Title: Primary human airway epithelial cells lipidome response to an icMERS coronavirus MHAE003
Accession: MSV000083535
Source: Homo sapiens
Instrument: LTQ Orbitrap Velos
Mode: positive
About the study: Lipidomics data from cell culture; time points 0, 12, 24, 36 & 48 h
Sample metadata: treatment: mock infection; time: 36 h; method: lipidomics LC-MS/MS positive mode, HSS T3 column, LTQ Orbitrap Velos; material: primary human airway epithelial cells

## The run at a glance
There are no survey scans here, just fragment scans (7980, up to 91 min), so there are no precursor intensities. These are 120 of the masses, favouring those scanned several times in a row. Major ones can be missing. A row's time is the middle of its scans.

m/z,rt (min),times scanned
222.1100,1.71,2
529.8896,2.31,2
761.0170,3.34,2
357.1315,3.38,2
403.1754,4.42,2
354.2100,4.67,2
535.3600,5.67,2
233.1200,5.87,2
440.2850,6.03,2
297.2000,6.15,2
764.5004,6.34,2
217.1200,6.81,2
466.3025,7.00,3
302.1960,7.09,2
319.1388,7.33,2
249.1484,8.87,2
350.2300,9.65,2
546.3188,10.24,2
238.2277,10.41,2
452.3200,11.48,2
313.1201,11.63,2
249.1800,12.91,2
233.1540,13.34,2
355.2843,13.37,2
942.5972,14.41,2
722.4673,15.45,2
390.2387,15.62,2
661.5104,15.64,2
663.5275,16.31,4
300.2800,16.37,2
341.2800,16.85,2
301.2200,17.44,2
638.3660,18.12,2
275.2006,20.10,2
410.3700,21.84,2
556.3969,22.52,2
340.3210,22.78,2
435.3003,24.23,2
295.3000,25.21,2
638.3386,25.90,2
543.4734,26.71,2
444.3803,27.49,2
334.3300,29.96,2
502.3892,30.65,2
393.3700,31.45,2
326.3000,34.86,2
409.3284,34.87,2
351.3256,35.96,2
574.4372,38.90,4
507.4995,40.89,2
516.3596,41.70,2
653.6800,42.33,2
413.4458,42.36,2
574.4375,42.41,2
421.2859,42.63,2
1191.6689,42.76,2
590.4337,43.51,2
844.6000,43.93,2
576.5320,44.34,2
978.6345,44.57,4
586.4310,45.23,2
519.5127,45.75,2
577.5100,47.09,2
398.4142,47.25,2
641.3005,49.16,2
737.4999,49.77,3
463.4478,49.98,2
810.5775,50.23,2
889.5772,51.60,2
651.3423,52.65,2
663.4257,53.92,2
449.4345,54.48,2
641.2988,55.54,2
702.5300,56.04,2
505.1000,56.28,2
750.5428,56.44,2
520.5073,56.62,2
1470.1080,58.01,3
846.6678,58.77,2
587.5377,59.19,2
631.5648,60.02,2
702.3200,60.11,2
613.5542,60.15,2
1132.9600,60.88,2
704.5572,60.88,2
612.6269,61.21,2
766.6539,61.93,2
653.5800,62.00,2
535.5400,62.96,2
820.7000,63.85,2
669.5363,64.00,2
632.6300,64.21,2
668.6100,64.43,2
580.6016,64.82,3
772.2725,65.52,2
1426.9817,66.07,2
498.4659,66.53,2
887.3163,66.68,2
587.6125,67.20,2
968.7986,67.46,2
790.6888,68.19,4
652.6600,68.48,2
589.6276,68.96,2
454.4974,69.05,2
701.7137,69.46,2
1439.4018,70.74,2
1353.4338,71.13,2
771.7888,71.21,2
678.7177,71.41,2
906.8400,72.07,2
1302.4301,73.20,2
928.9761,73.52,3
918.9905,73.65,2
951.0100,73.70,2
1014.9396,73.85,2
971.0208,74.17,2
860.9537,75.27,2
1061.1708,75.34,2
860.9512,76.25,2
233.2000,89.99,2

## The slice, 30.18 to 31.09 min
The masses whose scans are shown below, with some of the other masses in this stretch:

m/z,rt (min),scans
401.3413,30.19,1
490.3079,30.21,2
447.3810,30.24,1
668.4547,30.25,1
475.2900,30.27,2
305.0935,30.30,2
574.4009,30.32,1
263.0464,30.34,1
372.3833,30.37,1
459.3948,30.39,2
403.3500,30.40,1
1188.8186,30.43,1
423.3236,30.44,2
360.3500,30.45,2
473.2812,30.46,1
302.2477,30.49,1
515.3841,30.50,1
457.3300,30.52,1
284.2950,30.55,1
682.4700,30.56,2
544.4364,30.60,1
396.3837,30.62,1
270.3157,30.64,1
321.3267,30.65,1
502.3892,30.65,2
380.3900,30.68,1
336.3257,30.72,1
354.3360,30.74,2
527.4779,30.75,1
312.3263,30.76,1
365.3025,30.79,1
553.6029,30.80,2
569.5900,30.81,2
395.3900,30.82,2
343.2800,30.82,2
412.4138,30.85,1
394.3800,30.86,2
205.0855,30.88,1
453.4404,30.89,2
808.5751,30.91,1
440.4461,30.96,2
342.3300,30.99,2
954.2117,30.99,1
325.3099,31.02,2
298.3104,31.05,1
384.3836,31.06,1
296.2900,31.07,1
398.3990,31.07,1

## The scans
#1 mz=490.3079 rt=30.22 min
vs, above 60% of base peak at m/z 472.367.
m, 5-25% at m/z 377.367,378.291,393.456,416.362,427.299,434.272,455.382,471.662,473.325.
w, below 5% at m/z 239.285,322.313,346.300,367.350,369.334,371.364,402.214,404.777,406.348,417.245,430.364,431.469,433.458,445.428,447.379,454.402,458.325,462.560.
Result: Tentative composition C28H45NO4P+. Another ion of the same compound would help confirm this. Much of the strong signal is not assigned to this ion.

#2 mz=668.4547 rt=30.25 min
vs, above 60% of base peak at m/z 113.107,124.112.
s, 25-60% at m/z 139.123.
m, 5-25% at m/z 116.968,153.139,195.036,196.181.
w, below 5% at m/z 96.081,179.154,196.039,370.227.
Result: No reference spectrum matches. Formula: undetermined. Small ions: 153.139 C9H17N2+, 139.123 C8H15N2+, 124.112 C8H14N+, 113.107 C6H13N2+.

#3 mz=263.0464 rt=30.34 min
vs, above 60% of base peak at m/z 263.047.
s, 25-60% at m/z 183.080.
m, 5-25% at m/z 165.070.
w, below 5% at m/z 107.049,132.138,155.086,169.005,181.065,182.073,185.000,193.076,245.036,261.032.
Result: C13H12O4P+; most likely C13H11O4P as [M+H]+. No structure assigned.
Possible structures for C13H11O4P [M+H]+ (probability): 9H-fluoren-1-yl dihydrogen phosphate, O=P(O)(O)Oc1cccc2c1Cc1ccccc1-2: 17%; 11-hydroxy-5H-benzo[d][1,3,2]benzodioxaphosphocine 11-oxide, O=P1(O)Oc2ccccc2Cc2ccccc2O1: 8%; O=P1(O)Oc2ccccc2C(c2ccccc2)O1 (in silico): 4%; not listed: 71%
Peak assignments: 263.047 C13H12O4P+ precursor; 245.036 C13H10O3P+ loss of H2O; 183.080 C13H11O+ loss of HPO3; 181.065 C13H9O+ loss of H3O3P; 169.005 C7H6O3P+ loss of C6H6O; 165.070 C13H9+ loss of H3PO4; 155.086 C12H11+ loss of CHO4P; 107.049 C7H7O+ loss of C6H5O3P

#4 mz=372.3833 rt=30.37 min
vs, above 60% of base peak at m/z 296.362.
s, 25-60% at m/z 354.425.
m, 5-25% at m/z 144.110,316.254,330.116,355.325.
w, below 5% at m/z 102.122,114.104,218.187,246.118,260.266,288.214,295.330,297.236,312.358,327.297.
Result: Tentative composition C23H50NO2+.

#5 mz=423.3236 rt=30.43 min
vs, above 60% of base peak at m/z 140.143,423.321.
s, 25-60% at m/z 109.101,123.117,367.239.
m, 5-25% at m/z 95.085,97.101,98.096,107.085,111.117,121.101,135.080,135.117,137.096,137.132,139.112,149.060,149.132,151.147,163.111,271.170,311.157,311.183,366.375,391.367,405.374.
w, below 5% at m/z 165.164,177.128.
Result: C27H44NaO2+; most likely C27H44O2 as [M+Na]+. No structure assigned. Another ion of the same compound would help confirm this.
Peak assignments: 423.321 C27H44NaO2+ precursor; 177.128 C12H17O+; 165.164 C12H21+; 163.111 C11H15O+; 151.147 C11H19+; 149.132 C11H17+; 149.060 C9H9O2+; 139.112 C9H15O+; 137.132 C10H17+; 137.096 C9H13O+; 135.117 C10H15+; 135.080 C9H11O+; 123.117 C9H15+; 121.101 C9H13+; 111.117 C8H15+; 109.101 C8H13+; 107.085 C8H11+; 97.101 C7H13+; 95.085 C7H11+

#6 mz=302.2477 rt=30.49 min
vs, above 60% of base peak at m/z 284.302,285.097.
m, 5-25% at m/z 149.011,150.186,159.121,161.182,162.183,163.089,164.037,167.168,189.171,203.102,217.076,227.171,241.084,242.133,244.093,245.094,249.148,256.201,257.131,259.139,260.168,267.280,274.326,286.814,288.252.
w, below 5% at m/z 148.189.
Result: Tentative composition C20H32NO+.

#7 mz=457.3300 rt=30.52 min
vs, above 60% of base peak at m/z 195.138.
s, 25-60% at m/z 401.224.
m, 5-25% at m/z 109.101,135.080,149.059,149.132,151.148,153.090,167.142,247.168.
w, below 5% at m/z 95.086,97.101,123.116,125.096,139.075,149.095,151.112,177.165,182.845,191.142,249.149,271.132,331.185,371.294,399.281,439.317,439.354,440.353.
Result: Tentative composition C29H45O4+. A better scan would help confirm this.
Peak assignments: 271.132 C17H19O3+ loss of C12H26O; 247.168 C16H23O2+; 195.138 C12H19O2+; 191.142 C13H19O+; 167.142 C11H19O+; 153.090 C9H13O2+; 151.148 C11H19+; 149.132 C11H17+; 149.059 C9H9O2+; 139.075 C8H11O2+; 135.080 C9H11O+; 109.101 C8H13+

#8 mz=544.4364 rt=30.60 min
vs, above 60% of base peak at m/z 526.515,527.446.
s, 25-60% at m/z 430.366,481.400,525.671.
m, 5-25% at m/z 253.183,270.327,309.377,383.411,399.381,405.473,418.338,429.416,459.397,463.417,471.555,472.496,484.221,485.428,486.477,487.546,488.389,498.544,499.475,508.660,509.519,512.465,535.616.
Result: Tentative composition C34H58NO4+. Much of the strong signal is not assigned to this ion.

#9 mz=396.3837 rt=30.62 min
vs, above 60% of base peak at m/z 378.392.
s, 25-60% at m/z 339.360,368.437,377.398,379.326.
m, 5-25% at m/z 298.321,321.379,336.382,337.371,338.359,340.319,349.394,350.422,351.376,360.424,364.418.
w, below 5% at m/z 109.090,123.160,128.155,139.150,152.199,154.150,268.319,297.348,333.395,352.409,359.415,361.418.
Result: Tentative composition C25H50NO2+. A better scan would help confirm this.

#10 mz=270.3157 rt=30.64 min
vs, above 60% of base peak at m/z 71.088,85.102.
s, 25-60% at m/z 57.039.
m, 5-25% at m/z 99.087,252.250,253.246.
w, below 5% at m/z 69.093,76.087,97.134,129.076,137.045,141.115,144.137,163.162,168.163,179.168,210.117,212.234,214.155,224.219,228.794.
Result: The ion is C18H40N+. Much of the strong signal is not assigned to this ion.

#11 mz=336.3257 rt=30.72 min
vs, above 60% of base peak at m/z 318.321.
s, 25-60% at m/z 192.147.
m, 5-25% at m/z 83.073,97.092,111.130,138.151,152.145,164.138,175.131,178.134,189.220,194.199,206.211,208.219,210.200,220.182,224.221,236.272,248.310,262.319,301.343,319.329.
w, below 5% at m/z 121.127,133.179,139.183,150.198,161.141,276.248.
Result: Tentative composition C22H42NO+. A better scan would help confirm this. Much of the strong signal is not assigned to this ion.

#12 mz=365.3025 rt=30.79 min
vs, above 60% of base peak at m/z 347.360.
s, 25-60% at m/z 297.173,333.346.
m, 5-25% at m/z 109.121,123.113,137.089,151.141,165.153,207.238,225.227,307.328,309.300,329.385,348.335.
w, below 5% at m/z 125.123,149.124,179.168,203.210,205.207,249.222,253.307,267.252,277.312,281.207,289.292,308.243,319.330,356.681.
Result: Tentative composition C23H41O3+. A better scan would help confirm this. Much of the strong signal is not assigned to this ion.

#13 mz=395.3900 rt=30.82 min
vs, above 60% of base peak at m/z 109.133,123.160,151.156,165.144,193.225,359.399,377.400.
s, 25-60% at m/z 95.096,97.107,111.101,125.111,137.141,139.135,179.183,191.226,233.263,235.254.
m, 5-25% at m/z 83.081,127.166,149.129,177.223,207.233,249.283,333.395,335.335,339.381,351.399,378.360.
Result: The ion is C26H51O2+. A better scan would help confirm this. Much of the strong signal is not assigned to this ion.

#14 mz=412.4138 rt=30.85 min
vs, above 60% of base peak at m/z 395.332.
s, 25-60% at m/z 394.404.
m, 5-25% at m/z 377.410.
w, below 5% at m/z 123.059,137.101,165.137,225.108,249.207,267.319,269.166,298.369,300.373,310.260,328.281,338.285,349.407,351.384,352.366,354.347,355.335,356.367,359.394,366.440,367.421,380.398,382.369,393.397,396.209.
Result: Tentative composition C26H54NO2+. Much of the strong signal is not assigned to this ion.

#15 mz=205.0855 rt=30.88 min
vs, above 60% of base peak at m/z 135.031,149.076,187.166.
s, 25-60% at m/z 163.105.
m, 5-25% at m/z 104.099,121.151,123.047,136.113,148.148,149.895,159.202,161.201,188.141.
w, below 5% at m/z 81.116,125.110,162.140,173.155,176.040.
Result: Tentative composition C12H13O3+. A better scan would help confirm this. Much of the strong signal is not assigned to this ion.

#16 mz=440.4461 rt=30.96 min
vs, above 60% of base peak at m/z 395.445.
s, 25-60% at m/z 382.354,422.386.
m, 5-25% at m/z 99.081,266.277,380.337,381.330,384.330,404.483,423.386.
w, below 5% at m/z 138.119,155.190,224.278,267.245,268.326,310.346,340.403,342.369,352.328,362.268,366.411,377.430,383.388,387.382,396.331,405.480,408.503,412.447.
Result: Tentative composition C28H58NO2+. A better scan would help confirm this.

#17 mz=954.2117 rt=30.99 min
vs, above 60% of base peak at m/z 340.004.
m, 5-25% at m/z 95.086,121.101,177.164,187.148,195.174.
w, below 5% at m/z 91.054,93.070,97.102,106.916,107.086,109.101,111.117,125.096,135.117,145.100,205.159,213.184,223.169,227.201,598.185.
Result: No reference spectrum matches. Formula: undetermined. Small ions: 121.101 C9H13+, 95.086 C7H11+.

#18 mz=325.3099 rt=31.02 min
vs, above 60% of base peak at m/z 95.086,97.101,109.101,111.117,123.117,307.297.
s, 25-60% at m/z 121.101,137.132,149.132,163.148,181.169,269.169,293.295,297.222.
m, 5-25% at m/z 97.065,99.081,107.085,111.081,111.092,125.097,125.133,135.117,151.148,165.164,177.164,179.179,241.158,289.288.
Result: C21H41O2+; most likely C21H40O2 as [M+H]+. No structure assigned.
Peak assignments: 289.288 C21H37+ loss of 2 H2O; 179.179 C13H23+ loss of C8H18O2; 177.164 C13H21+; 165.164 C12H21+ loss of C9H20O2; 163.148 C12H19+; 151.148 C11H19+ loss of C10H22O2; 149.132 C11H17+; 137.132 C10H17+ loss of C11H24O2; 135.117 C10H15+; 125.133 C9H17+; 123.117 C9H15+; 121.101 C9H13+; 111.117 C8H15+; 111.081 C7H11O+; 109.101 C8H13+; 107.085 C8H11+; 99.081 C6H11O+; 97.101 C7H13+; 97.065 C6H9O+; 95.086 C7H11+

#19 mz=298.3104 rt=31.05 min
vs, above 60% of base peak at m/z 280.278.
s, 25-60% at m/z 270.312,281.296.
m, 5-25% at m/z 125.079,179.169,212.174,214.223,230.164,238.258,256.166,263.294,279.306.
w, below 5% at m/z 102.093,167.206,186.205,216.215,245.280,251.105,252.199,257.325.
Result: Tentative composition C19H40NO+.

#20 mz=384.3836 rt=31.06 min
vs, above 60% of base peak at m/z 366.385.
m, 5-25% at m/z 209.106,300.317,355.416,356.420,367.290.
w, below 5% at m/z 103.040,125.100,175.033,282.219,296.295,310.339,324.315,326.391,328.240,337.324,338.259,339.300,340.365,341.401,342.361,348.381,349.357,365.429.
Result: Tentative composition C24H50NO2+. Much of the strong signal is not assigned to this ion.

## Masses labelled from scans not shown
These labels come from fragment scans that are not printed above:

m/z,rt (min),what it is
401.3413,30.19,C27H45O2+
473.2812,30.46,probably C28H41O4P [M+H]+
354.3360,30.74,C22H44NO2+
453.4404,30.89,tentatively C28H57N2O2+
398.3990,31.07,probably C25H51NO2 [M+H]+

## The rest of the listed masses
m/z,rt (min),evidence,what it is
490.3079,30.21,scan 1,tentatively C28H45NO4P+ (the spectrum may be mixed)
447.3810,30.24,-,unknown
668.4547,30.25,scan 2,unknown
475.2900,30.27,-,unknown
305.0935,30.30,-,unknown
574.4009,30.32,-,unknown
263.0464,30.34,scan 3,probably C13H11O4P [M+H]+
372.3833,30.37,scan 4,tentatively C23H50NO2+
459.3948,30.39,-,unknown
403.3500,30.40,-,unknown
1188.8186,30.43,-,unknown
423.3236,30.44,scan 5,probably C27H44O2 [M+Na]+
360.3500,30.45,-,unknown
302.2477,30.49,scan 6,tentatively C20H32NO+
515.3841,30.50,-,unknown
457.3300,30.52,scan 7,tentatively C29H45O4+
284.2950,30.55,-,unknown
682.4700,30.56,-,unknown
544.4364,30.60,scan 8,tentatively C34H58NO4+ (the spectrum may be mixed)
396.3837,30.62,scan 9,tentatively C25H50NO2+
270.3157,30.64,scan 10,probably C18H40N+ (the spectrum may be mixed)
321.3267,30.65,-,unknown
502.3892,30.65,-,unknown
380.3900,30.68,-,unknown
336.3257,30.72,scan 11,tentatively C22H42NO+ (the spectrum may be mixed)
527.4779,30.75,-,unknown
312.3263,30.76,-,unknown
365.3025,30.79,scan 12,tentatively C23H41O3+ (the spectrum may be mixed)
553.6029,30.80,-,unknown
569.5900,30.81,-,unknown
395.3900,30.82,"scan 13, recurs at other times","probably C26H51O2+ (the spectrum may be mixed) (perhaps background, or a peak's tail)"
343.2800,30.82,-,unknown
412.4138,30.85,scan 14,tentatively C26H54NO2+ (the spectrum may be mixed)
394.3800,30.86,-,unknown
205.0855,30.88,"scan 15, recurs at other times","tentatively C12H13O3+ (the spectrum may be mixed) (perhaps background, or a peak's tail)"
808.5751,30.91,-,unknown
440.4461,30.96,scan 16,tentatively C28H58NO2+
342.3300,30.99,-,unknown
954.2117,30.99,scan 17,unknown
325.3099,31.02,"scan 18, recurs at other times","probably C21H40O2 [M+H]+ (perhaps background, or a peak's tail)"
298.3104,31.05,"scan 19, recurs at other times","tentatively C19H40NO+ (perhaps background, or a peak's tail)"
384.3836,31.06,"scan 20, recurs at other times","tentatively C24H50NO2+ (the spectrum may be mixed) (perhaps background, or a peak's tail)"
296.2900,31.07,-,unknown